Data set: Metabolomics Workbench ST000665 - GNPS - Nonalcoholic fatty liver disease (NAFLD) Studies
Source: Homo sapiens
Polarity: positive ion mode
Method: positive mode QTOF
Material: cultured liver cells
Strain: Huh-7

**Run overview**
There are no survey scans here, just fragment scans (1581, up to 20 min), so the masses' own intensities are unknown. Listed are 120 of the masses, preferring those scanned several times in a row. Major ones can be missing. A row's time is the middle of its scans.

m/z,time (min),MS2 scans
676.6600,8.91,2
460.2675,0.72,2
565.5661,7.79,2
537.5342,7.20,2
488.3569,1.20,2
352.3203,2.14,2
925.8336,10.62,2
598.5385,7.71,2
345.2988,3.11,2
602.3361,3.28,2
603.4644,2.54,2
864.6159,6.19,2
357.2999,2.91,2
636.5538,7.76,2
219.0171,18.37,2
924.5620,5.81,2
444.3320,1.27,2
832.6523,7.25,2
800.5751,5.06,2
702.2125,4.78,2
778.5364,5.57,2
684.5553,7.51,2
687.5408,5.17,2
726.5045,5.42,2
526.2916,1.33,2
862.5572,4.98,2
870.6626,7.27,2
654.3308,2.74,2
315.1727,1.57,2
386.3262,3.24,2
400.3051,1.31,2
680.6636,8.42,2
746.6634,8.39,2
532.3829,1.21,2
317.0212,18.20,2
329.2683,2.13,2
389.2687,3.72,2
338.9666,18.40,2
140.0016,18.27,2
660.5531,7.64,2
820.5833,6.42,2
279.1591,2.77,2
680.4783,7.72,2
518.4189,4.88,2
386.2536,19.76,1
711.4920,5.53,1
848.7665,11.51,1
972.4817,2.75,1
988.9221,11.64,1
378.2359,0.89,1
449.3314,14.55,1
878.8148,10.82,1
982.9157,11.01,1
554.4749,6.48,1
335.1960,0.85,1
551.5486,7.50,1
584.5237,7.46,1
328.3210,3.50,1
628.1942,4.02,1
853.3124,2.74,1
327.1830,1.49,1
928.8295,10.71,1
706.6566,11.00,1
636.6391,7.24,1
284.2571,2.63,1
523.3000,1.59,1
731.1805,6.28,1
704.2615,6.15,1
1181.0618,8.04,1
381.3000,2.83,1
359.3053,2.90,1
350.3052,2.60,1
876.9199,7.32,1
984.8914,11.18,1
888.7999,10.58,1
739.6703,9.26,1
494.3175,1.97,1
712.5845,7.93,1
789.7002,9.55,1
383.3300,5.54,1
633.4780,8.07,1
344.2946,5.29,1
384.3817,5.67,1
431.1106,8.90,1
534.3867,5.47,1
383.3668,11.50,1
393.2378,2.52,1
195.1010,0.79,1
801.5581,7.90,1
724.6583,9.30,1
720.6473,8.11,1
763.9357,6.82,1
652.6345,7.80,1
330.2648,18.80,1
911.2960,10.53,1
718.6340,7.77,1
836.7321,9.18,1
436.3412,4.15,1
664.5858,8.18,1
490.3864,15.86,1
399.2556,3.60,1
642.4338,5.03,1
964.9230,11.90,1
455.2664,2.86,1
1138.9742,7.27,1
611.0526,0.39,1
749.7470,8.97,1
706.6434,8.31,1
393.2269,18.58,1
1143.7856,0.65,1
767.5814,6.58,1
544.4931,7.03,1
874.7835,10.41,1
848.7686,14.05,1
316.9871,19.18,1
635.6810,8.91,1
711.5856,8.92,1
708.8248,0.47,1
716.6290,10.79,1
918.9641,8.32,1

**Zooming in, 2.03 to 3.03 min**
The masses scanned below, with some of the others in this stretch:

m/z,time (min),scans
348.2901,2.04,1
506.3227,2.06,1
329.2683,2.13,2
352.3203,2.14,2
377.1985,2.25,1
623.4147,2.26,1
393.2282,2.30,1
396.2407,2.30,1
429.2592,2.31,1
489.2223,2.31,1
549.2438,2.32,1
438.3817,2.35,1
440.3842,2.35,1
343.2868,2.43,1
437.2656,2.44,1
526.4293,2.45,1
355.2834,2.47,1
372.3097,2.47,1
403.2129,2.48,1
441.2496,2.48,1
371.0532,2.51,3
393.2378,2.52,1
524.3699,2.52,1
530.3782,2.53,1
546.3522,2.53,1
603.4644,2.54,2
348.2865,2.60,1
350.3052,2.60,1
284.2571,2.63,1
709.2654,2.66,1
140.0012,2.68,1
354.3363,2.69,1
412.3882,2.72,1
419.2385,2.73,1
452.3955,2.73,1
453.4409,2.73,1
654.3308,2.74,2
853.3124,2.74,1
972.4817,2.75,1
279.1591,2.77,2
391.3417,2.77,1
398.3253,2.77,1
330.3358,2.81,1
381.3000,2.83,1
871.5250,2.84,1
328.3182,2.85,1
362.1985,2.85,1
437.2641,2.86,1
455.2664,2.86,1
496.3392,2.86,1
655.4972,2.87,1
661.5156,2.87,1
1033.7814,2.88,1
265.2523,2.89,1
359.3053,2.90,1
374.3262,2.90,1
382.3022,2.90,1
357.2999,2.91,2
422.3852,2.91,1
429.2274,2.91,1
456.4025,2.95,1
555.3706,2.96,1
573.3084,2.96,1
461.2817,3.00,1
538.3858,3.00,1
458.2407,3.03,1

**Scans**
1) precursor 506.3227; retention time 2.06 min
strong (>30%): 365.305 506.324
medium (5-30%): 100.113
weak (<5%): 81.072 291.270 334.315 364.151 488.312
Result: Lipid: LPE 20:2 (C25H48NO7P, [M+H]+). Double-bond position and branching are not determined.
Peak assignments:
506.324: precursor
365.305: C23H41O3+
100.113: C6H14N+

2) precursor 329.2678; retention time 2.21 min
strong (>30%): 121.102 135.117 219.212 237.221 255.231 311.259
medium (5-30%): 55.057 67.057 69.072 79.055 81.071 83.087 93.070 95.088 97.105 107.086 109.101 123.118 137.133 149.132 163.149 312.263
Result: C19H36O4, [M+H]+: MG 16:1 or an isomer (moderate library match). Belongs to monoacylglycerol.
Peak assignments:
311.259: C19H35O3+ (H2O lost)
237.221: C16H29O+ (C3H8O3 lost)
219.212: C16H27+
163.149: C12H19+
149.132: C11H17+
137.133: C10H17+
135.117: C10H15+
123.118: C9H15+
121.102: C9H13+
109.101: C8H13+
107.086: C8H11+
93.070: C7H9+

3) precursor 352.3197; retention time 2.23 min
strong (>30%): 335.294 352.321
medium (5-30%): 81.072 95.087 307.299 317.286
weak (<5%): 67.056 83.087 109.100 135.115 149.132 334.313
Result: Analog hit: Arachidoyl Ethanolamide | CCCCCCCCCCCCCCCCCCCC(=O)NCCO | [M+H]+ | delta -4.0313 | -H4. 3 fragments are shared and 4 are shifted. So [M+H]+ of C22H41NO2. Treat the relationship as a lead only.
Peak assignments:
352.321: precursor
335.294: C22H39O2+ (NH3 lost)
95.087: C7H11+

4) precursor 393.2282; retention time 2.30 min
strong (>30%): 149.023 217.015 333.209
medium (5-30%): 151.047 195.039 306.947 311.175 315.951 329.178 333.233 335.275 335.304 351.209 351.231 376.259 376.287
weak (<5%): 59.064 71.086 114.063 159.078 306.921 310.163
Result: Losses from the precursor: C2H4O2 to 333.209. Candidate ion formulas, none certain: C23H29N4O2+, score 0.14. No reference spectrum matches.

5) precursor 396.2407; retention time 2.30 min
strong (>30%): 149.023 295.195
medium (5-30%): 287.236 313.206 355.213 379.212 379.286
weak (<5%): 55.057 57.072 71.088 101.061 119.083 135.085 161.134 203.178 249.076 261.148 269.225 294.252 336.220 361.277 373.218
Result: Formula: undetermined. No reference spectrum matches.

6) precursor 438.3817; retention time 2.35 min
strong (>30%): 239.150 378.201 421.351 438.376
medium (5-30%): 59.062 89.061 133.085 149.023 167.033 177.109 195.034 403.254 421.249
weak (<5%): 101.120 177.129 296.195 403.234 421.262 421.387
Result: C23H52NO6+; most likely C23H48O6 as [M+NH4]+. No structure assigned. (p = 0.92). Likely class: Organooxygen compounds.
Peak assignments:
438.376: precursor
421.351: C23H49O6+ (NH3 lost)
239.150: C10H23O6+
Chance of each structure for C23H48O6 [M+NH4]+:
2-[2-[2-[2-(2-tridecoxyethoxy)ethoxy]ethoxy]ethoxy]ethanol, CCCCCCCCCCCCCOCCOCCOCCOCCOCCO, p=0.20
CCCCCCCCCCCC(C)OCCOCCOCCOCCOCCO (in silico), p=0.08
CC(C)CC(C)CCCC(C)CCOCCOCCOCCOCCOCCO, p=0.03
not listed, p=0.69

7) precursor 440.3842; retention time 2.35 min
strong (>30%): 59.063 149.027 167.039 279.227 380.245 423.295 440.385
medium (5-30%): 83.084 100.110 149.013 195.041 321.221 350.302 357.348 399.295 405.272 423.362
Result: Tentative composition C23H52NO6+. The selected precursor is its M+2 isotope peak.

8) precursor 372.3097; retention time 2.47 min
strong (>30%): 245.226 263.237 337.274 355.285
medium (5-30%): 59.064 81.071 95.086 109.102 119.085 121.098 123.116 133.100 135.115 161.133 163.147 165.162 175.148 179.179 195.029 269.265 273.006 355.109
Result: The ion is C21H42NO4+. (p = 1.00). Likely class: Fatty Acyls.
Peak assignments:
355.285: C21H39O4+ (NH3 lost)
337.274: C21H37O3+ (H2O + NH3 lost)
263.237: C18H31O+
245.226: C18H29+
179.179: C13H23+
175.148: C13H19+
161.133: C12H17+
123.116: C9H15+
119.085: C9H11+
109.102: C8H13+
95.086: C7H11+
81.071: C6H9+

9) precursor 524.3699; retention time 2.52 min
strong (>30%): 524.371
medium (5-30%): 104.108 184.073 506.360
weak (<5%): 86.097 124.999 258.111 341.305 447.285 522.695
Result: Lipid: LPC 18:0 (C26H54NO7P, [M+H]+).
Peak assignments:
524.371: precursor
506.360: C26H53NO6P+ (H2O lost)
341.305: C21H41O3+
184.073: C5H15NO4P+
104.108: C5H14NO+

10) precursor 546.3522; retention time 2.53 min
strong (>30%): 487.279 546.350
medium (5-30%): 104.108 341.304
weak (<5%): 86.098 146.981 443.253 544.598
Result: Appears at about the same time as scan 9, and the two masses fit one molecule, C26H54NO7P, as [M+H]+ there and [M+Na]+ here. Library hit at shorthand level: LPC 18:0 | C26H54NO7P | [M+Na]+.
Peak assignments:
546.350: precursor
487.279: C23H45NaO7P+ (C3H9N lost)
443.253: C21H41NaO6P+
341.304: C21H41O3+
146.981: C2H5NaO4P+
104.108: C5H14NO+

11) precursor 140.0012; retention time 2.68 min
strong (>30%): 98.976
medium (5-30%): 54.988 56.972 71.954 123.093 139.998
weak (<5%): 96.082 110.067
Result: Likely inorganic or metal-containing ion. (p = 0.80)

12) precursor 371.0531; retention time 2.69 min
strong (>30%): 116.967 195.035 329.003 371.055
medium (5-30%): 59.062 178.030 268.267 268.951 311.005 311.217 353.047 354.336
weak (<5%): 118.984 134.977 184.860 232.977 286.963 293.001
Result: Likely metal adduct ion. (p = 0.78)

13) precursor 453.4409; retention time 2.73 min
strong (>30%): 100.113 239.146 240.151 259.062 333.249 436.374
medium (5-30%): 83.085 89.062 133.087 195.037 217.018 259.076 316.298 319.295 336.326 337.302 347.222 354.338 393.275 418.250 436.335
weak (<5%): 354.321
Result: Small ions: 133.087 C6H13O3+, 100.113 C6H14N+, 83.085 C6H11+. Formula: undetermined. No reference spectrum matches.

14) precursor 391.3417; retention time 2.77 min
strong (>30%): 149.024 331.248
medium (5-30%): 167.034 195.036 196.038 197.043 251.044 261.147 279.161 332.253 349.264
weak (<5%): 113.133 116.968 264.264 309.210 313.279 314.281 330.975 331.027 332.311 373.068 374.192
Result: Tentative composition C22H47O5+. This spectrum alone may not be enough to confirm it.

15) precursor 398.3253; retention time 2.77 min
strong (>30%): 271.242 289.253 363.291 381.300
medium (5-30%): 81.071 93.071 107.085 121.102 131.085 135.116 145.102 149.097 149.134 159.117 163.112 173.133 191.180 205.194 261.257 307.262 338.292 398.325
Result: The ion is C23H44NO4+. (p = 1.00). Likely class: Glycerolipids.
Peak assignments:
398.325: precursor
381.300: C23H41O4+ (NH3 lost)
363.291: C23H39O3+ (H2O + NH3 lost)
307.262: C20H35O2+ (C3H9NO2 lost)
289.253: C20H33O+
271.242: C20H31+
261.257: C19H33+
205.194: C15H25+
191.180: C14H23+
173.133: C13H17+
163.112: C11H15O+
159.117: C12H15+
145.102: C11H13+
135.116: C10H15+
131.085: C10H11+
121.102: C9H13+
107.085: C8H11+
93.071: C7H9+

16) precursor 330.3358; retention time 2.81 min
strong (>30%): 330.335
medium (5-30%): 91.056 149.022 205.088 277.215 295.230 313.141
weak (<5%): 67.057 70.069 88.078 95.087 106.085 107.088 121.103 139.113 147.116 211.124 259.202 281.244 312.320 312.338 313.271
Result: Tentative composition C20H44NO2+.

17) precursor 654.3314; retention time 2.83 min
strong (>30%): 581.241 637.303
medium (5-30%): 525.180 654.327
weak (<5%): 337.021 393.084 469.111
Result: [M+NH4]+ of C33H50O8P2; best candidate, uncertain: CC(C)(C)c1ccc(OP2(=O)OCC3(CO2)COP(=O)(Oc2ccc(C(C)(C)C)cc2C(C)(C)C)OC3)c(C(C)(C)C)c1. (p = 0.63).
Peak assignments:
654.327: precursor
637.303: C33H51O8P2+ (NH3 lost)
581.241: C29H43O8P2+ (C4H11N lost)
525.180: C25H35O8P2+
Chance of each structure for C33H50O8P2 [M+NH4]+:
CC(C)(C)c1ccc(OP2(=O)OCC3(CO2)COP(=O)(Oc2ccc(C(C)(C)C)cc2C(C)(C)C)OC3)c(C(C)(C)C)c1, p=0.63
not listed, p=0.37

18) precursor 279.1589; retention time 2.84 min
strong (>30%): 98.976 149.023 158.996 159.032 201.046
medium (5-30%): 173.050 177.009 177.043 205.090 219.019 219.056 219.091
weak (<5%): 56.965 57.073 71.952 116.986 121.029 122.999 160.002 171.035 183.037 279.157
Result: Reads as calcium adduct ion (CaC10H27N2O4+). (p = 0.73)

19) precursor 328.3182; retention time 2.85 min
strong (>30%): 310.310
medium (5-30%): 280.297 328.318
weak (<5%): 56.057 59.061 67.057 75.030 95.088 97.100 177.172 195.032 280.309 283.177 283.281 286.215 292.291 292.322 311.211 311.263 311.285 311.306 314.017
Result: Losses from the precursor: H2O to 310.310. Candidate ion formulas, none certain: C20H42NO2+, score 0.57. Top candidate: [M+H]+ of C20H41NO2. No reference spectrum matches.

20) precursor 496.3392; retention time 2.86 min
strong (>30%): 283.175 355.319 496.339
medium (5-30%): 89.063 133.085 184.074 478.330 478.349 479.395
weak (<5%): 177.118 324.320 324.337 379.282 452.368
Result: Level 4: C24H51NO7P+.
Peak assignments:
496.339: precursor
478.330: C24H49NO6P+ (H2O lost)
184.074: C5H15NO4P+

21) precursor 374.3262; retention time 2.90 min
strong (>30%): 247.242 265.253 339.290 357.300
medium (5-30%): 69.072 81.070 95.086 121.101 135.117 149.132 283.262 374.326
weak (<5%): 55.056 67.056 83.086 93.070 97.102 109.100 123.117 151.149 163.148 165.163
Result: Lipid MG 18:1 (C21H40O4, [M+NH4]+); chains and positions are not fixed. (p = 0.91).
Peak assignments:
374.326: precursor
357.300: C21H41O4+ (NH3 lost)
339.290: C21H39O3+ (H2O + NH3 lost)
283.262: C18H35O2+ (C3H9NO2 lost)
265.253: C18H33O+
247.242: C18H31+
149.132: C11H17+
135.117: C10H15+
121.101: C9H13+
95.086: C7H11+
83.086: C6H11+
81.070: C6H9+

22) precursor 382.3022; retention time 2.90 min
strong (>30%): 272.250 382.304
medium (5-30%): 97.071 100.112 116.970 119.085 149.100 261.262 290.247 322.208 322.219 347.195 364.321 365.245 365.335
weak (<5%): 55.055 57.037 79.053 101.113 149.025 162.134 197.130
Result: Small ions: 119.085 C9H11+, 100.112 C6H14N+. Formula: undetermined. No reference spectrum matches.

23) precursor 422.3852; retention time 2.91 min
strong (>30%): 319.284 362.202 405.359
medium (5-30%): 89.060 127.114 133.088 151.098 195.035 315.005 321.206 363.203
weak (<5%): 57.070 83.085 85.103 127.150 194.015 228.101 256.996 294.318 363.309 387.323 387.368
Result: C23H52NO5+; most likely C23H48O5 as [M+NH4]+. No structure assigned. (p = 0.93).
Peak assignments:
405.359: C23H49O5+ (NH3 lost)
319.284: C18H39O4+
151.098: C6H15O4+

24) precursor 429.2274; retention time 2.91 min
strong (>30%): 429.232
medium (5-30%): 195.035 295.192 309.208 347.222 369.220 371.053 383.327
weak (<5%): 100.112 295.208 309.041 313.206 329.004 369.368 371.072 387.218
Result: Losses from the precursor: C2H2O to 387.218. Small ions: 100.112 C6H14N+. Formula: undetermined. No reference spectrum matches.

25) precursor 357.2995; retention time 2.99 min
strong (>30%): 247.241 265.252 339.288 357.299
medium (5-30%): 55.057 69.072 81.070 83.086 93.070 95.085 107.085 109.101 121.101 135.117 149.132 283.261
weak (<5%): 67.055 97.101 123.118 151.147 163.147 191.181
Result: Comes out with scan 21, and together they fit one molecule, C21H40O4, as [M+NH4]+ there and [M+H]+ here. MG 18:1, C21H40O4, [M+H]+ (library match). The chain is known only by its carbons and double bonds. (monoacylglycerol).
Peak assignments:
357.299: precursor
339.288: C21H39O3+ (H2O lost)
265.252: C18H33O+ (C3H8O3 lost)
247.241: C18H31+
191.181: C14H23+
163.147: C12H19+
149.132: C11H17+
135.117: C10H15+
123.118: C9H15+
121.101: C9H13+
109.101: C8H13+
107.085: C8H11+
97.101: C7H13+
95.085: C7H11+
93.070: C7H9+
83.086: C6H11+
81.070: C6H9+
67.055: C5H7+

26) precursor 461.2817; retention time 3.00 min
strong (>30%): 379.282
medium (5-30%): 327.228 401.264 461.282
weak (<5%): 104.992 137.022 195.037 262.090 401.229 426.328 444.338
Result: Losses from the precursor: C2H4O2 to 401.264. Candidate ion formulas, none certain: C20H42N2NaO8+, score 0.08. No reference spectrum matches.

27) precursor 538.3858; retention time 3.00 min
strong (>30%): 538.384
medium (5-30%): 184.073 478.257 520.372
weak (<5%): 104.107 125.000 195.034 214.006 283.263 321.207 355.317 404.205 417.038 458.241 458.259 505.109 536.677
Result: LPC 19:0, C27H56NO7P, [M+H]+; lysophosphatidylcholine by its class-specific fragments.
Peak assignments:
538.384: precursor
184.073: C5H15NO4P+
125.000: C2H6O4P+
104.107: C5H14NO+

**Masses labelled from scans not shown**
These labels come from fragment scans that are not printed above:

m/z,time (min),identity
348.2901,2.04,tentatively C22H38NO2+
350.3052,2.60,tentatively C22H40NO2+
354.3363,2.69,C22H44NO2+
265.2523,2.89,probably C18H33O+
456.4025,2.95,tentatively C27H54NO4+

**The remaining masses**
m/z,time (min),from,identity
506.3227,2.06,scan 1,"LPE 20:2, C25H48NO7P [M+H]+"
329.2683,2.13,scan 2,"tentatively MG 16:1 or an isomer, C19H36O4 [M+H]+"
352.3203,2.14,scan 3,probably C22H41NO2 [M+H]+
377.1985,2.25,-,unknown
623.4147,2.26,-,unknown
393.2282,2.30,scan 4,unknown
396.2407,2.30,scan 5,unknown
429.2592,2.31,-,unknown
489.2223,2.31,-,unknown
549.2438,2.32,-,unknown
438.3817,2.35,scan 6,probably C23H48O6 [M+NH4]+
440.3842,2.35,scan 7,perhaps an isotope peak of C23H52NO6+
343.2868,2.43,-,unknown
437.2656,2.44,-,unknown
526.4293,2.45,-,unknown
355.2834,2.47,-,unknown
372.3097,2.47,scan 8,C21H42NO4+
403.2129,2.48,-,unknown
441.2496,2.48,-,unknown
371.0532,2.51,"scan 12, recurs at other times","probably a metal adduct ion (perhaps background, or a peak's tail)"
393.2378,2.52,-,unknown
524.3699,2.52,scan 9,"LPC 18:0, C26H54NO7P [M+H]+"
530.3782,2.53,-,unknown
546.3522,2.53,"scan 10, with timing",probably [M+Na]+ of the molecule that gives 524.3699 (LPC 18:0)
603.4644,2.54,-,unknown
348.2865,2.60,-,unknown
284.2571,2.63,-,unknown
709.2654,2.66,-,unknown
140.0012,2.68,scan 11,probably an inorganic or metal-containing ion
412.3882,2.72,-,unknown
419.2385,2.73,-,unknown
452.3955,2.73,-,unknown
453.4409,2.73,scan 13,unknown
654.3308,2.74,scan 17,"tentatively CC(C)(C)c1ccc(OP2(=O)OCC3(CO2)COP(=O)(Oc2ccc(C(C)(C)C)cc2C(C)(C)C)OC3)c(C(C)(C)C)c1, C33H50O8P2 [M+NH4]+, usually a lab contaminant"
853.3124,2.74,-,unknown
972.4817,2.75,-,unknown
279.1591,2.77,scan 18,probably a calcium adduct ion
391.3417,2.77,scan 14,tentatively C22H47O5+
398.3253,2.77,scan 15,C23H44NO4+
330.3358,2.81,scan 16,tentatively C20H44NO2+
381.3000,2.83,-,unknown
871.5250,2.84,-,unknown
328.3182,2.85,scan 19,unknown
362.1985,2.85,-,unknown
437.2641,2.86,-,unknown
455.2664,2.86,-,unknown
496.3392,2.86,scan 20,C24H51NO7P+
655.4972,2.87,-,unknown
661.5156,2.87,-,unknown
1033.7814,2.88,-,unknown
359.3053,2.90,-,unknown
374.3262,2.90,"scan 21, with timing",probably [M+NH4]+ of the molecule that gives 357.2999 (putatively MG 18:1)
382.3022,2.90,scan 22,unknown
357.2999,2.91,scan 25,"putatively MG 18:1, C21H40O4 [M+H]+"
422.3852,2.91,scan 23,probably C23H48O5 [M+NH4]+
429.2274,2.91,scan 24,unknown
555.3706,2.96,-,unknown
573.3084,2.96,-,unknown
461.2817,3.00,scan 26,unknown
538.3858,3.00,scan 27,"LPC 19:0, C27H56NO7P [M+H]+"
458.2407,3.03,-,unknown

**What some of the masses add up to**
- At 2.52 min, 2 masses probably come from one molecule, LPC 18:0 (C26H54NO7P): 524.3699 [M+H]+ and 546.3522 [M+Na]+.
- At 2.91 min, 2 masses probably come from one molecule, putatively MG 18:1 (C21H40O4): 357.2999 [M+H]+ and 374.3262 [M+NH4]+.